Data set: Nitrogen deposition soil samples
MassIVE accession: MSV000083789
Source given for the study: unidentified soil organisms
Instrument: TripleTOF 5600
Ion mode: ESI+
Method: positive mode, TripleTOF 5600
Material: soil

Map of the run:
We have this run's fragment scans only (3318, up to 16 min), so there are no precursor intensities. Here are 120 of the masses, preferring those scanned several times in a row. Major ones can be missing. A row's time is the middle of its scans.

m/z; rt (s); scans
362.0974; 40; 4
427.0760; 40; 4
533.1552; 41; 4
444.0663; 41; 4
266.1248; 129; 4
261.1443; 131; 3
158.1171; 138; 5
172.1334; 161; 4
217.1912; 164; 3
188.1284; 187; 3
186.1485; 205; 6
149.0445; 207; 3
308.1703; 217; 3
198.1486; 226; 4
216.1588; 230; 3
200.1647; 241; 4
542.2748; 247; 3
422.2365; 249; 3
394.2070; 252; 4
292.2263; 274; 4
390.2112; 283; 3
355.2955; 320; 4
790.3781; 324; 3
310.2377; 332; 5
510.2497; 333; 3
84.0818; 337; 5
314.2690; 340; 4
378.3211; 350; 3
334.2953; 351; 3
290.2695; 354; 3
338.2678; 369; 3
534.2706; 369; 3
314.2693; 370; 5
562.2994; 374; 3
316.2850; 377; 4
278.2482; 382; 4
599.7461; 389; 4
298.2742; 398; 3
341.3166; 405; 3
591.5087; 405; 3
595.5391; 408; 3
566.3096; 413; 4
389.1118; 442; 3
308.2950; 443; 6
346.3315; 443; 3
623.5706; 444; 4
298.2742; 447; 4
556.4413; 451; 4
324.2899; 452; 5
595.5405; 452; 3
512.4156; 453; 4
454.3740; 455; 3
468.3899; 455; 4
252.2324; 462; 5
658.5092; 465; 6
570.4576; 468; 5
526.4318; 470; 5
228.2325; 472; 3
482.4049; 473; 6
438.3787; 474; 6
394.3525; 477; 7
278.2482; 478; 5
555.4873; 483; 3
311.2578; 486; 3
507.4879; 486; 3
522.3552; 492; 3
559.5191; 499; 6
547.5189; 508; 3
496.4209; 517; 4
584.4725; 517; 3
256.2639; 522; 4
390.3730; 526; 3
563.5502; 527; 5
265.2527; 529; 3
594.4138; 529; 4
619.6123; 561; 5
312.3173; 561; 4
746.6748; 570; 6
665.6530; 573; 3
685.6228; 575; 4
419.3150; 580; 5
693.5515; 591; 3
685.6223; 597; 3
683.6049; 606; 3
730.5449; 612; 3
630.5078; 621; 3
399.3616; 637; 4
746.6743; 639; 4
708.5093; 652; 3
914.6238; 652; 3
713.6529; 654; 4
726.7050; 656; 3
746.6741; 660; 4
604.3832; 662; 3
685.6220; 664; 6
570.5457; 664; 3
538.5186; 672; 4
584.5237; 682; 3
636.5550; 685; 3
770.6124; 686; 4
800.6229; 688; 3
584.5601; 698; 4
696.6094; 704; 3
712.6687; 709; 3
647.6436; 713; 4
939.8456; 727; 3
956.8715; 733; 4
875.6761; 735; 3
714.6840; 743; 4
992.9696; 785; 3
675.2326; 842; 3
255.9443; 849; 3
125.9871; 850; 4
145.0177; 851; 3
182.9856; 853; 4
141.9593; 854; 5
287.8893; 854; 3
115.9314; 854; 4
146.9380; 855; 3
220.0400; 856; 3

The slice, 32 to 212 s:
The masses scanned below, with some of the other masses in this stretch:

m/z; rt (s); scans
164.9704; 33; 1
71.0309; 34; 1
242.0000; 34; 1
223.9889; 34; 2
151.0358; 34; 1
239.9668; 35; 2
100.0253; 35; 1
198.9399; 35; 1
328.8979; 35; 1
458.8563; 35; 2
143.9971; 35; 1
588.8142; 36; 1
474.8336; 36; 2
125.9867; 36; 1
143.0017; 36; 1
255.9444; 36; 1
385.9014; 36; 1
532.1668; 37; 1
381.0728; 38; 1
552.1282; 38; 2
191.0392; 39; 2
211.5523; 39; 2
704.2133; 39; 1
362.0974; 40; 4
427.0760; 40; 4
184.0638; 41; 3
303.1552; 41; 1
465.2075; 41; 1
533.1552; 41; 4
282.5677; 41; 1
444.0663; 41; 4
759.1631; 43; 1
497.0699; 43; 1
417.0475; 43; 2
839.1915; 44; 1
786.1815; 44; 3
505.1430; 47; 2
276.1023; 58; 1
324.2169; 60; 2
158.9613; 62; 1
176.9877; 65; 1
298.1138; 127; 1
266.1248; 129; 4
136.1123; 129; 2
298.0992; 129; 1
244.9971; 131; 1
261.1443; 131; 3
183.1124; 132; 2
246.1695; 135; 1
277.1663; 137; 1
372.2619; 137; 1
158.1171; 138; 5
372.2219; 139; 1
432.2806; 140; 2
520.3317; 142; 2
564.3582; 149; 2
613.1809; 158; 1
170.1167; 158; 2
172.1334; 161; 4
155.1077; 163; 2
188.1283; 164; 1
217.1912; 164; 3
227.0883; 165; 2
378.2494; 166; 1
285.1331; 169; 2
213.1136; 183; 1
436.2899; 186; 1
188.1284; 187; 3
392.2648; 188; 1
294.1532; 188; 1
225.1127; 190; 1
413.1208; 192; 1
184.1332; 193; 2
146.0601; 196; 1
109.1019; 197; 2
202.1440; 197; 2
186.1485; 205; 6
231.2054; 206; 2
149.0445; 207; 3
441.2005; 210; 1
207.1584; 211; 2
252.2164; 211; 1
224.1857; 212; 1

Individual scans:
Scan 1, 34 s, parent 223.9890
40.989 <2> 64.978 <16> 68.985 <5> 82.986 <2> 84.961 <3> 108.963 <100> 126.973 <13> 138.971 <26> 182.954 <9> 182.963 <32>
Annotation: Reads as inorganic or metal-containing ion.

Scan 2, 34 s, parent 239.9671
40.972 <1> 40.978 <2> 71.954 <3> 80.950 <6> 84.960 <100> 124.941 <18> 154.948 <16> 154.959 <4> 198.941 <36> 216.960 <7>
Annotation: Reads as inorganic or metal-containing ion.

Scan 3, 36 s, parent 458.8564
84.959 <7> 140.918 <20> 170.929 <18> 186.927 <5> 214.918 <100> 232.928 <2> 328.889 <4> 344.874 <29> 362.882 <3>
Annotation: Reads as inorganic or metal-containing ion.

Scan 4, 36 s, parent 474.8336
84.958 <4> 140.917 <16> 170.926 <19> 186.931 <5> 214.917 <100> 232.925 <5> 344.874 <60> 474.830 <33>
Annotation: Reads as inorganic or metal-containing ion.

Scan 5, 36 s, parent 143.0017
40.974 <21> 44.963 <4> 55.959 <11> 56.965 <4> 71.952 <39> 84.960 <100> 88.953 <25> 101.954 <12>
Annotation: Reads as inorganic or metal-containing ion.

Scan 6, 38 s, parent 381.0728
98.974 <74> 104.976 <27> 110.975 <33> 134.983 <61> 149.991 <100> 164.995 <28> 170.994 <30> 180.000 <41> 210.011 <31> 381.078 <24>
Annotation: Reads as calcium adduct ion (CaC9H25O11S+).

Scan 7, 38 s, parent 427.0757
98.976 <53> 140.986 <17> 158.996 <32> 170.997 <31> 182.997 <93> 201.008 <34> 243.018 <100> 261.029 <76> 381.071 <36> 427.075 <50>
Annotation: Candidate ion formulas, none certain: C16H19N4O6S2+ 0.11. Losses from the precursor: CH2O2 to 381.071.

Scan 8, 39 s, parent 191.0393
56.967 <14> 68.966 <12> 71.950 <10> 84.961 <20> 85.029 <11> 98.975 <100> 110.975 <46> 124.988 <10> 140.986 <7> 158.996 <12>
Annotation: Reads as calcium adduct ion (CaC6H14NOCl+).

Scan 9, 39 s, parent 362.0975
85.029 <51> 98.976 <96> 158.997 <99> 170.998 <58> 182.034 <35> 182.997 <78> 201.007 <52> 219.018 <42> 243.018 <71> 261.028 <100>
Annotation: Losses from the precursor: C6H12O6 to 182.034. Low-mass fragments fit 85.029 C4H5O2+.

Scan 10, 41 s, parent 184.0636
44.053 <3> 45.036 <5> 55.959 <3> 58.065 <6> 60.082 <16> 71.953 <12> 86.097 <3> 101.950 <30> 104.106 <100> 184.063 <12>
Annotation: Tentatively choline sulfate, C[N+](C)(C)CCOS(=O)(=O)[O-] (C5H14NO4S, [M]+).
Candidates for C5H13NO4S [M]+, with the chance of each: choline sulfate, C[N+](C)(C)CCOS(=O)(=O)[O-], p=0.69; something else, p=0.31
Fragment ions: m/z 184.063 precursor; m/z 104.106 C5H14NO+; m/z 60.082 C3H10N+; m/z 58.065 C3H8N+

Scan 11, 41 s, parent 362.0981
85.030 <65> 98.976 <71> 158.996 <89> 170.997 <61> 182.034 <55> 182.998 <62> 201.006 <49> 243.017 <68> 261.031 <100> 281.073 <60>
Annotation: Losses from the precursor: C6H12O6 to 182.034. Low-mass fragments fit 85.030 C4H5O2+.

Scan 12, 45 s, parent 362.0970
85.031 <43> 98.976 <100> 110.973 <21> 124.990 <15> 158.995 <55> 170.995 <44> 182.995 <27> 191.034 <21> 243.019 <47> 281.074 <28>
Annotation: Unknown.

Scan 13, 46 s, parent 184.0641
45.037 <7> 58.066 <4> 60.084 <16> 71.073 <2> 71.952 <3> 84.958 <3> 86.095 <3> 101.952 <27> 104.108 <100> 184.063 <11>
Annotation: Tentatively choline sulfate, C[N+](C)(C)CCOS(=O)(=O)[O-] (C5H14NO4S, [M]+).
Candidates for C5H13NO4S [M]+, with the chance of each: choline sulfate, C[N+](C)(C)CCOS(=O)(=O)[O-], p=0.69; something else, p=0.31
Fragment ions: m/z 184.063 precursor; m/z 104.108 C5H14NO+

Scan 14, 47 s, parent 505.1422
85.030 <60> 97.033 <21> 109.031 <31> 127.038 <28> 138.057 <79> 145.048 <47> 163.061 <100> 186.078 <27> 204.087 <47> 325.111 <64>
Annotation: Best ion formula, uncertain: C16H30N2O14P+.
Candidates for C16H29N2O14P [M+H]+, with the chance of each: CC(=O)NC1C(OP(=O)(O)OC2OC(CO)C(O)C(O)C2NC(C)=O)OC(CO)C(O)C1O, p=0.17; alpha-ManpAc-(1-P-6)-ManpAc, CC(=O)NC1C(O)OC(COP(=O)(O)OC2OC(CO)C(O)C(O)C2NC(C)=O)C(O)C1O, p=0.05; diacetylchitobiose-6'-phosphate, CC(=O)NC1C(O)OC(CO)C(OC2OC(COP(=O)(O)O)C(O)C(O)C2NC(C)=O)C1O, p=0.03; something else, p=0.75
Fragment ions: m/z 325.111 C12H21O10+; m/z 204.087 C8H14NO5+; m/z 163.061 C6H11O5+; m/z 127.038 C6H7O3+

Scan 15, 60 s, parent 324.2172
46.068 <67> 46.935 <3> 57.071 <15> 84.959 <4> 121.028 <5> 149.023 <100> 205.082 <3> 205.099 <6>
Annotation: Likely formula C18H26O4 ([M+NH4]+, ion C18H30NO4+). Class: Benzene and substituted derivatives.
Candidates for C18H26O4 [M+NH4]+, with the chance of each: CCCCOC(=O)c1ccccc1C(=O)OCC(CC)CC, p=0.06; 1-O-butyl 2-O-hexyl benzene-1,2-dicarboxylate, CCCCCCOC(=O)c1ccccc1C(=O)OCCCC, p=0.05; something else, p=0.89
Fragment ions: m/z 149.023 C8H5O3+; m/z 121.028 C7H5O2+; m/z 57.071 C4H9+

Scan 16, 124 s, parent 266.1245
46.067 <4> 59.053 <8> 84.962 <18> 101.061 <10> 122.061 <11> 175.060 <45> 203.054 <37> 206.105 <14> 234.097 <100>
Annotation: Likely formula C11H15N5O3 ([M+H]+, ion C11H16N5O3+). This scan alone may not settle the call.
Fragment ions: m/z 234.097 C10H12N5O2+; m/z 206.105 C9H12N5O+; m/z 122.061 C7H8NO+; m/z 101.061 C5H9O2+

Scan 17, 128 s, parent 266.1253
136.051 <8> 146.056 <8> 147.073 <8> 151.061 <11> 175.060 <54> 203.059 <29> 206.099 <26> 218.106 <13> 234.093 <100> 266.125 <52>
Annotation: Likely formula C11H15N5O3 ([M+H]+, ion C11H16N5O3+).

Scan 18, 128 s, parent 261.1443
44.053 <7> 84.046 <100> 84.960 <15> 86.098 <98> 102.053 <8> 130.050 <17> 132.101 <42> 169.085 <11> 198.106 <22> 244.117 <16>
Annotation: Losses from the precursor: NH3 to 244.117, C5H7NO3 to 132.101. Low-mass fragments fit 84.046 C4H6NO+. Often a marker: 84.046 (glutamate or glutamine fragment); isomers are possible.

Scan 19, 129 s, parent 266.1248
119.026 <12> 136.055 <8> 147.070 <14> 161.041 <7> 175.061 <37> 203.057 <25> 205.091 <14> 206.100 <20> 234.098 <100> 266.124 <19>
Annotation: Likely formula C11H15N5O3 ([M+H]+, ion C11H16N5O3+).
Fragment ions: m/z 266.124 precursor; m/z 234.098 C10H12N5O2+; m/z 203.057 C9H7N4O2+; m/z 175.061 C8H7N4O+

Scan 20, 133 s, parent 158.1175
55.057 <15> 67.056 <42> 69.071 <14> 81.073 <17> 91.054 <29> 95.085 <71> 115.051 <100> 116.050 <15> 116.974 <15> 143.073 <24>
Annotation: Composition C8H16NO2+; not identified further. Some main peaks are unassigned, so the spectrum may be mixed.

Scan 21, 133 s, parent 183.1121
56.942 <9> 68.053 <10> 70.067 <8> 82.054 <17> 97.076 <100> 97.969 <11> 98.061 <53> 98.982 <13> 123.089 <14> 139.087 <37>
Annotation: Candidate ion formulas, none certain: C9H15N2O2+ 0.25. Low-mass fragments fit 97.076 C5H9N2+.

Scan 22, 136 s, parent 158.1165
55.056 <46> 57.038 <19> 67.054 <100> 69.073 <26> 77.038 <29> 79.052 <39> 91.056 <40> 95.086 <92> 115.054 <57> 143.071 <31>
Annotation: Best ion formula, uncertain: C8H16NO2+. This scan alone may not settle the call.

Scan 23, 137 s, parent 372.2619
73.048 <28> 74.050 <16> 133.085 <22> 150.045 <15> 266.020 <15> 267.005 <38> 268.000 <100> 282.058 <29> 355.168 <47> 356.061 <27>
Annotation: No annotation.

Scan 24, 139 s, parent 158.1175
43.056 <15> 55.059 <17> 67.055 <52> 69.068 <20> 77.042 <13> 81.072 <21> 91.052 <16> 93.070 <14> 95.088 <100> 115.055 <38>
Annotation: Composition C8H16NO2+; not identified further. This scan alone may not settle the call. Some main peaks are unassigned, so the spectrum may be mixed.

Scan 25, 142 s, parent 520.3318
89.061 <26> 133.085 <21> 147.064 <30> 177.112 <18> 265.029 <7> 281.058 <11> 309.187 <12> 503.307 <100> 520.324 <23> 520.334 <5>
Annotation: Tentatively undecaethylene glycol, OCCOCCOCCOCCOCCOCCOCCOCCOCCOCCOCCO (C22H46O12, [M+NH4]+). Class: Organooxygen compounds.
Candidates for C22H46O12 [M+NH4]+, with the chance of each: undecaethylene glycol, OCCOCCOCCOCCOCCOCCOCCOCCOCCOCCOCCO, p=0.62; something else, p=0.38
Fragment ions: m/z 520.334 precursor; m/z 503.307 C22H47O12+; m/z 177.112 C8H17O4+; m/z 147.064 C6H11O4+; m/z 133.085 C6H13O3+; m/z 89.061 C4H9O2+

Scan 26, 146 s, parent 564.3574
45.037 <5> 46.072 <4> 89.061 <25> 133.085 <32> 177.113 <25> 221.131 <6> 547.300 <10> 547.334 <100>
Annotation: [M+NH4]+ of C24H50O13, probably dodecaethylene glycol, OCCOCCOCCOCCOCCOCCOCCOCCOCCOCCOCCOCCO. Class: Organooxygen compounds.
Candidates for C24H50O13 [M+NH4]+, with the chance of each: dodecaethylene glycol, OCCOCCOCCOCCOCCOCCOCCOCCOCCOCCOCCOCCO, p=0.77; something else, p=0.23
Fragment ions: m/z 547.334 C24H51O13+; m/z 221.131 C17H17+; m/z 177.113 C8H17O4+ from *CCOCCOCCOCCO; m/z 133.085 C6H13O3+ from *CCOCCOCCO; m/z 89.061 C4H9O2+ from *CCOCCO

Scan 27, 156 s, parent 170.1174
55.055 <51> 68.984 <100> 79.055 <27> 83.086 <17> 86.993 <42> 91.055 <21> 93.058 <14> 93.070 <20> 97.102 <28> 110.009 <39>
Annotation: Likely formula C9H15NO2 ([M+H]+, ion C9H16NO2+). Some main peaks are unassigned, so the spectrum may be mixed.

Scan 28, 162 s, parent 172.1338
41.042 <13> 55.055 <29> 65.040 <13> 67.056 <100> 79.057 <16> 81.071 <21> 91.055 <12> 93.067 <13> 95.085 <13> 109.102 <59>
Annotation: Composition C9H18NO2+; not identified further.
Fragment ions: m/z 109.102 C8H13+; m/z 95.085 C7H11+; m/z 91.055 C7H7+; m/z 81.071 C6H9+; m/z 65.040 C5H5+; m/z 55.055 C4H7+

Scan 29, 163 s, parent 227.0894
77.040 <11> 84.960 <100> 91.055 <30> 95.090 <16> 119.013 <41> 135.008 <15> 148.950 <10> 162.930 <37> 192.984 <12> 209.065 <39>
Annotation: Best ion formula, uncertain: C9H16NaO5+. Another ion of the same compound would help confirm this. Some main peaks are unassigned, so the spectrum may be mixed.

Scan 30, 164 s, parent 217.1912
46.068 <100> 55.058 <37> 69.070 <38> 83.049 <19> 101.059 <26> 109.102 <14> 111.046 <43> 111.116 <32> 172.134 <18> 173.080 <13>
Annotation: Losses from the precursor: C2H7N to 172.134. Low-mass fragments fit 111.116 C8H15+, 109.102 C8H13+, 69.070 C5H9+.

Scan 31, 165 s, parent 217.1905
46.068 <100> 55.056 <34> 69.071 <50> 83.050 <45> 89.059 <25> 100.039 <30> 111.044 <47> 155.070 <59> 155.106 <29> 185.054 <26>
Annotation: Low-mass fragments fit 89.059 C4H9O2+, 69.071 C5H9+, 55.056 C4H7+. Often a marker: 89.059 (polyethylene glycol unit); isomers are possible.

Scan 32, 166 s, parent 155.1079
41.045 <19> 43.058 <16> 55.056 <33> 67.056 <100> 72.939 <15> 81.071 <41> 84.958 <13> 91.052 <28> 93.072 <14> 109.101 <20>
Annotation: Best ion formula, uncertain: C9H15O2+. This scan alone may not settle the call. Some main peaks are unassigned, so the spectrum may be mixed.

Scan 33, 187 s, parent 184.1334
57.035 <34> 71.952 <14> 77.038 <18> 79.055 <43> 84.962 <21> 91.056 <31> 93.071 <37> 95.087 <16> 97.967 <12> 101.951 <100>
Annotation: Composition C10H18NO2+; not identified further. Some main peaks are unassigned, so the spectrum may be mixed.

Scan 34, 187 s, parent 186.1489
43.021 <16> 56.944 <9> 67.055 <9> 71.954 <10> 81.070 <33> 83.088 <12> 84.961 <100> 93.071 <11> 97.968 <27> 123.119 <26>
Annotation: Composition C10H20NO2+; not identified further. Some main peaks are unassigned, so the spectrum may be mixed.

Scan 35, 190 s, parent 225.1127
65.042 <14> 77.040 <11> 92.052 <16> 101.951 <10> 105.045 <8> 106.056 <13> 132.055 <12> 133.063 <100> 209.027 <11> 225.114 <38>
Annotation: Best ion formula, uncertain: C12H17O4+. Another ion of the same compound would help confirm this.

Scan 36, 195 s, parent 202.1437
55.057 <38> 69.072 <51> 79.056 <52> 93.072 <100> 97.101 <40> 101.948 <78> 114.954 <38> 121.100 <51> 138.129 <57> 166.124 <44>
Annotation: Composition C10H20NO3+; not identified further. This scan alone may not settle the call. Some main peaks are unassigned, so the spectrum may be mixed.

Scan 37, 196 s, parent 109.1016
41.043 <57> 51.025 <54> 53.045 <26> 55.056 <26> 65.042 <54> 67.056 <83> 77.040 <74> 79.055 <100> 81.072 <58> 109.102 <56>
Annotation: Best ion formula, uncertain: C8H13+. The call may need more than this one scan. Some main peaks are unassigned, so the spectrum may be mixed.

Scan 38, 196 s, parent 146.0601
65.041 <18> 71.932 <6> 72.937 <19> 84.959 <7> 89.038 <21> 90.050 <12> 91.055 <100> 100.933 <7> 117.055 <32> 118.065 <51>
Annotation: Composition C9H8NO+; not identified further. This scan alone may not settle the call.
Fragment ions: m/z 118.065 C8H8N+; m/z 91.055 C7H7+; m/z 89.038 C7H5+

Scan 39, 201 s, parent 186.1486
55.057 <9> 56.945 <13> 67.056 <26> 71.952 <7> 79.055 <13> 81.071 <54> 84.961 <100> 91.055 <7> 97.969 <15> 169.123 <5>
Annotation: Composition C10H20NO2+; not identified further. Some main peaks are unassigned, so the spectrum may be mixed.

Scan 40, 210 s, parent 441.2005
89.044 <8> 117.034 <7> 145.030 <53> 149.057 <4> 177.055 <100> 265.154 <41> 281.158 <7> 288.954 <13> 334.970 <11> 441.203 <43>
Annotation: [M+H]+ of C24H28N2O6, probably Diferuloyl putrescine, COc1cc(C=CC(=O)NCCCCNC(=O)C=Cc2ccc(O)c(OC)c2)ccc1O. Class: Cinnamic acids and derivatives.
Candidates for C24H28N2O6 [M+H]+, with the chance of each: Diferuloyl putrescine, COc1cc(C=CC(=O)NCCCCNC(=O)C=Cc2ccc(O)c(OC)c2)ccc1O, p=0.84; something else, p=0.16
Fragment ions: m/z 441.203 precursor; m/z 265.154 C14H21N2O3+ from *NCCCCNC(=O)C=Cc1ccc(O)c(OC)c1; m/z 177.055 C10H9O3+ feruloyl acylium; m/z 145.030 C9H5O2+; m/z 117.034 C8H5O+

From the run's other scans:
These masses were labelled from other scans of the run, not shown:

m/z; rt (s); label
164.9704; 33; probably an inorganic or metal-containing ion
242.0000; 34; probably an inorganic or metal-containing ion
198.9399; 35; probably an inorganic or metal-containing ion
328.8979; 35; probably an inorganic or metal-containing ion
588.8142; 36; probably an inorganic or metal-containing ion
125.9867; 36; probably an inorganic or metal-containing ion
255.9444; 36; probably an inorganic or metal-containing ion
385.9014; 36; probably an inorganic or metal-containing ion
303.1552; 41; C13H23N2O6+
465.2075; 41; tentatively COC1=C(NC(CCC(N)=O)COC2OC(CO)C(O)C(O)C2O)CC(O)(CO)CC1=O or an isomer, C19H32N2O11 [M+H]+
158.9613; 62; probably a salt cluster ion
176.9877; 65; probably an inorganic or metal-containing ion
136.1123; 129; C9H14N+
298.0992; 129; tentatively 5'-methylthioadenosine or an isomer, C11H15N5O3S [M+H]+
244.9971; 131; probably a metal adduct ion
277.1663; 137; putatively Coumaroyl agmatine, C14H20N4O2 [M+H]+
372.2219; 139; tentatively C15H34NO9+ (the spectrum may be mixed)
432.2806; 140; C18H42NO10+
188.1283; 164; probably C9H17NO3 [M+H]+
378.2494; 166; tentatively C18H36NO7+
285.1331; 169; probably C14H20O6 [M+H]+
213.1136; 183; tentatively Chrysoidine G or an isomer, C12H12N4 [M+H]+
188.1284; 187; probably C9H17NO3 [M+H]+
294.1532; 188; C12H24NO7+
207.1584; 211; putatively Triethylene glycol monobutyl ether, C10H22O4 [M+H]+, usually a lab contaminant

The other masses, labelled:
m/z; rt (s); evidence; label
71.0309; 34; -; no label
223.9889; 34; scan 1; probably an inorganic or metal-containing ion
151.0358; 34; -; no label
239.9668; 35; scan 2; probably an inorganic or metal-containing ion
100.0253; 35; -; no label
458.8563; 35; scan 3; probably an inorganic or metal-containing ion
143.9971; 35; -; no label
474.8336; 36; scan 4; probably an inorganic or metal-containing ion
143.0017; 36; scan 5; probably an inorganic or metal-containing ion
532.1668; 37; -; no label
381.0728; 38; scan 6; probably a calcium adduct ion
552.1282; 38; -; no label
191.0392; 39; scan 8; probably a calcium adduct ion
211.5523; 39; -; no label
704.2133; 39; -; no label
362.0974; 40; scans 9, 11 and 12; no label
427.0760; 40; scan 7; no label
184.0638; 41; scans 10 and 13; tentatively choline sulfate, C5H14NO4S [M]+
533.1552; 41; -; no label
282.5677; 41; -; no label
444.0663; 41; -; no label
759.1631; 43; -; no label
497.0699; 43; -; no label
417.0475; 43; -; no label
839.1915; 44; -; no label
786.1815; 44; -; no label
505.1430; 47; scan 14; tentatively C16H30N2O14P+
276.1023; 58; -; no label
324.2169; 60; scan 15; probably C18H26O4 [M+NH4]+
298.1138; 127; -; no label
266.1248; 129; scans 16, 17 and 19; probably C11H15N5O3 [M+H]+
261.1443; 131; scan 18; no label
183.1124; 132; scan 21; no label
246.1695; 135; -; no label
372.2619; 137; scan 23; no label
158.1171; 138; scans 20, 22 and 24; probably C8H16NO2+ (the spectrum may be mixed)
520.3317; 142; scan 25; tentatively undecaethylene glycol, C22H46O12 [M+NH4]+, usually a lab contaminant
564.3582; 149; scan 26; likely dodecaethylene glycol, C24H50O13 [M+NH4]+, usually a lab contaminant
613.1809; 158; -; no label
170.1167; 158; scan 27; probably C9H15NO2 [M+H]+ (the spectrum may be mixed)
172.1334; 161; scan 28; C9H18NO2+
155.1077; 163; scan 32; tentatively C9H15O2+ (the spectrum may be mixed)
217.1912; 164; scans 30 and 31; no label
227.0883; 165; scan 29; tentatively C9H16NaO5+ (the spectrum may be mixed)
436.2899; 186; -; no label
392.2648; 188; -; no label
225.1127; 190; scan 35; tentatively C12H17O4+
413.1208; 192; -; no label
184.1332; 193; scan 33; probably C10H18NO2+ (the spectrum may be mixed)
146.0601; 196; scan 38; probably C9H8NO+
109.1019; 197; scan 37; tentatively C8H13+ (the spectrum may be mixed)
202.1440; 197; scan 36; probably C10H20NO3+ (the spectrum may be mixed)
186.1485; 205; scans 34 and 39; probably C10H20NO2+ (the spectrum may be mixed)
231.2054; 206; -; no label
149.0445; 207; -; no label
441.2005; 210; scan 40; likely Diferuloyl putrescine, C24H28N2O6 [M+H]+
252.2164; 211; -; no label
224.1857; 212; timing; probably [M+NH4]+ of the molecule that gives 207.1584 (putatively Triethylene glycol monobutyl ether), usually a lab contaminant

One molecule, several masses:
- At 211 s, 2 masses probably come from one molecule, putatively Triethylene glycol monobutyl ether (C10H22O4), usually a lab contaminant: 207.1584 [M+H]+ and 224.1857 [M+NH4]+.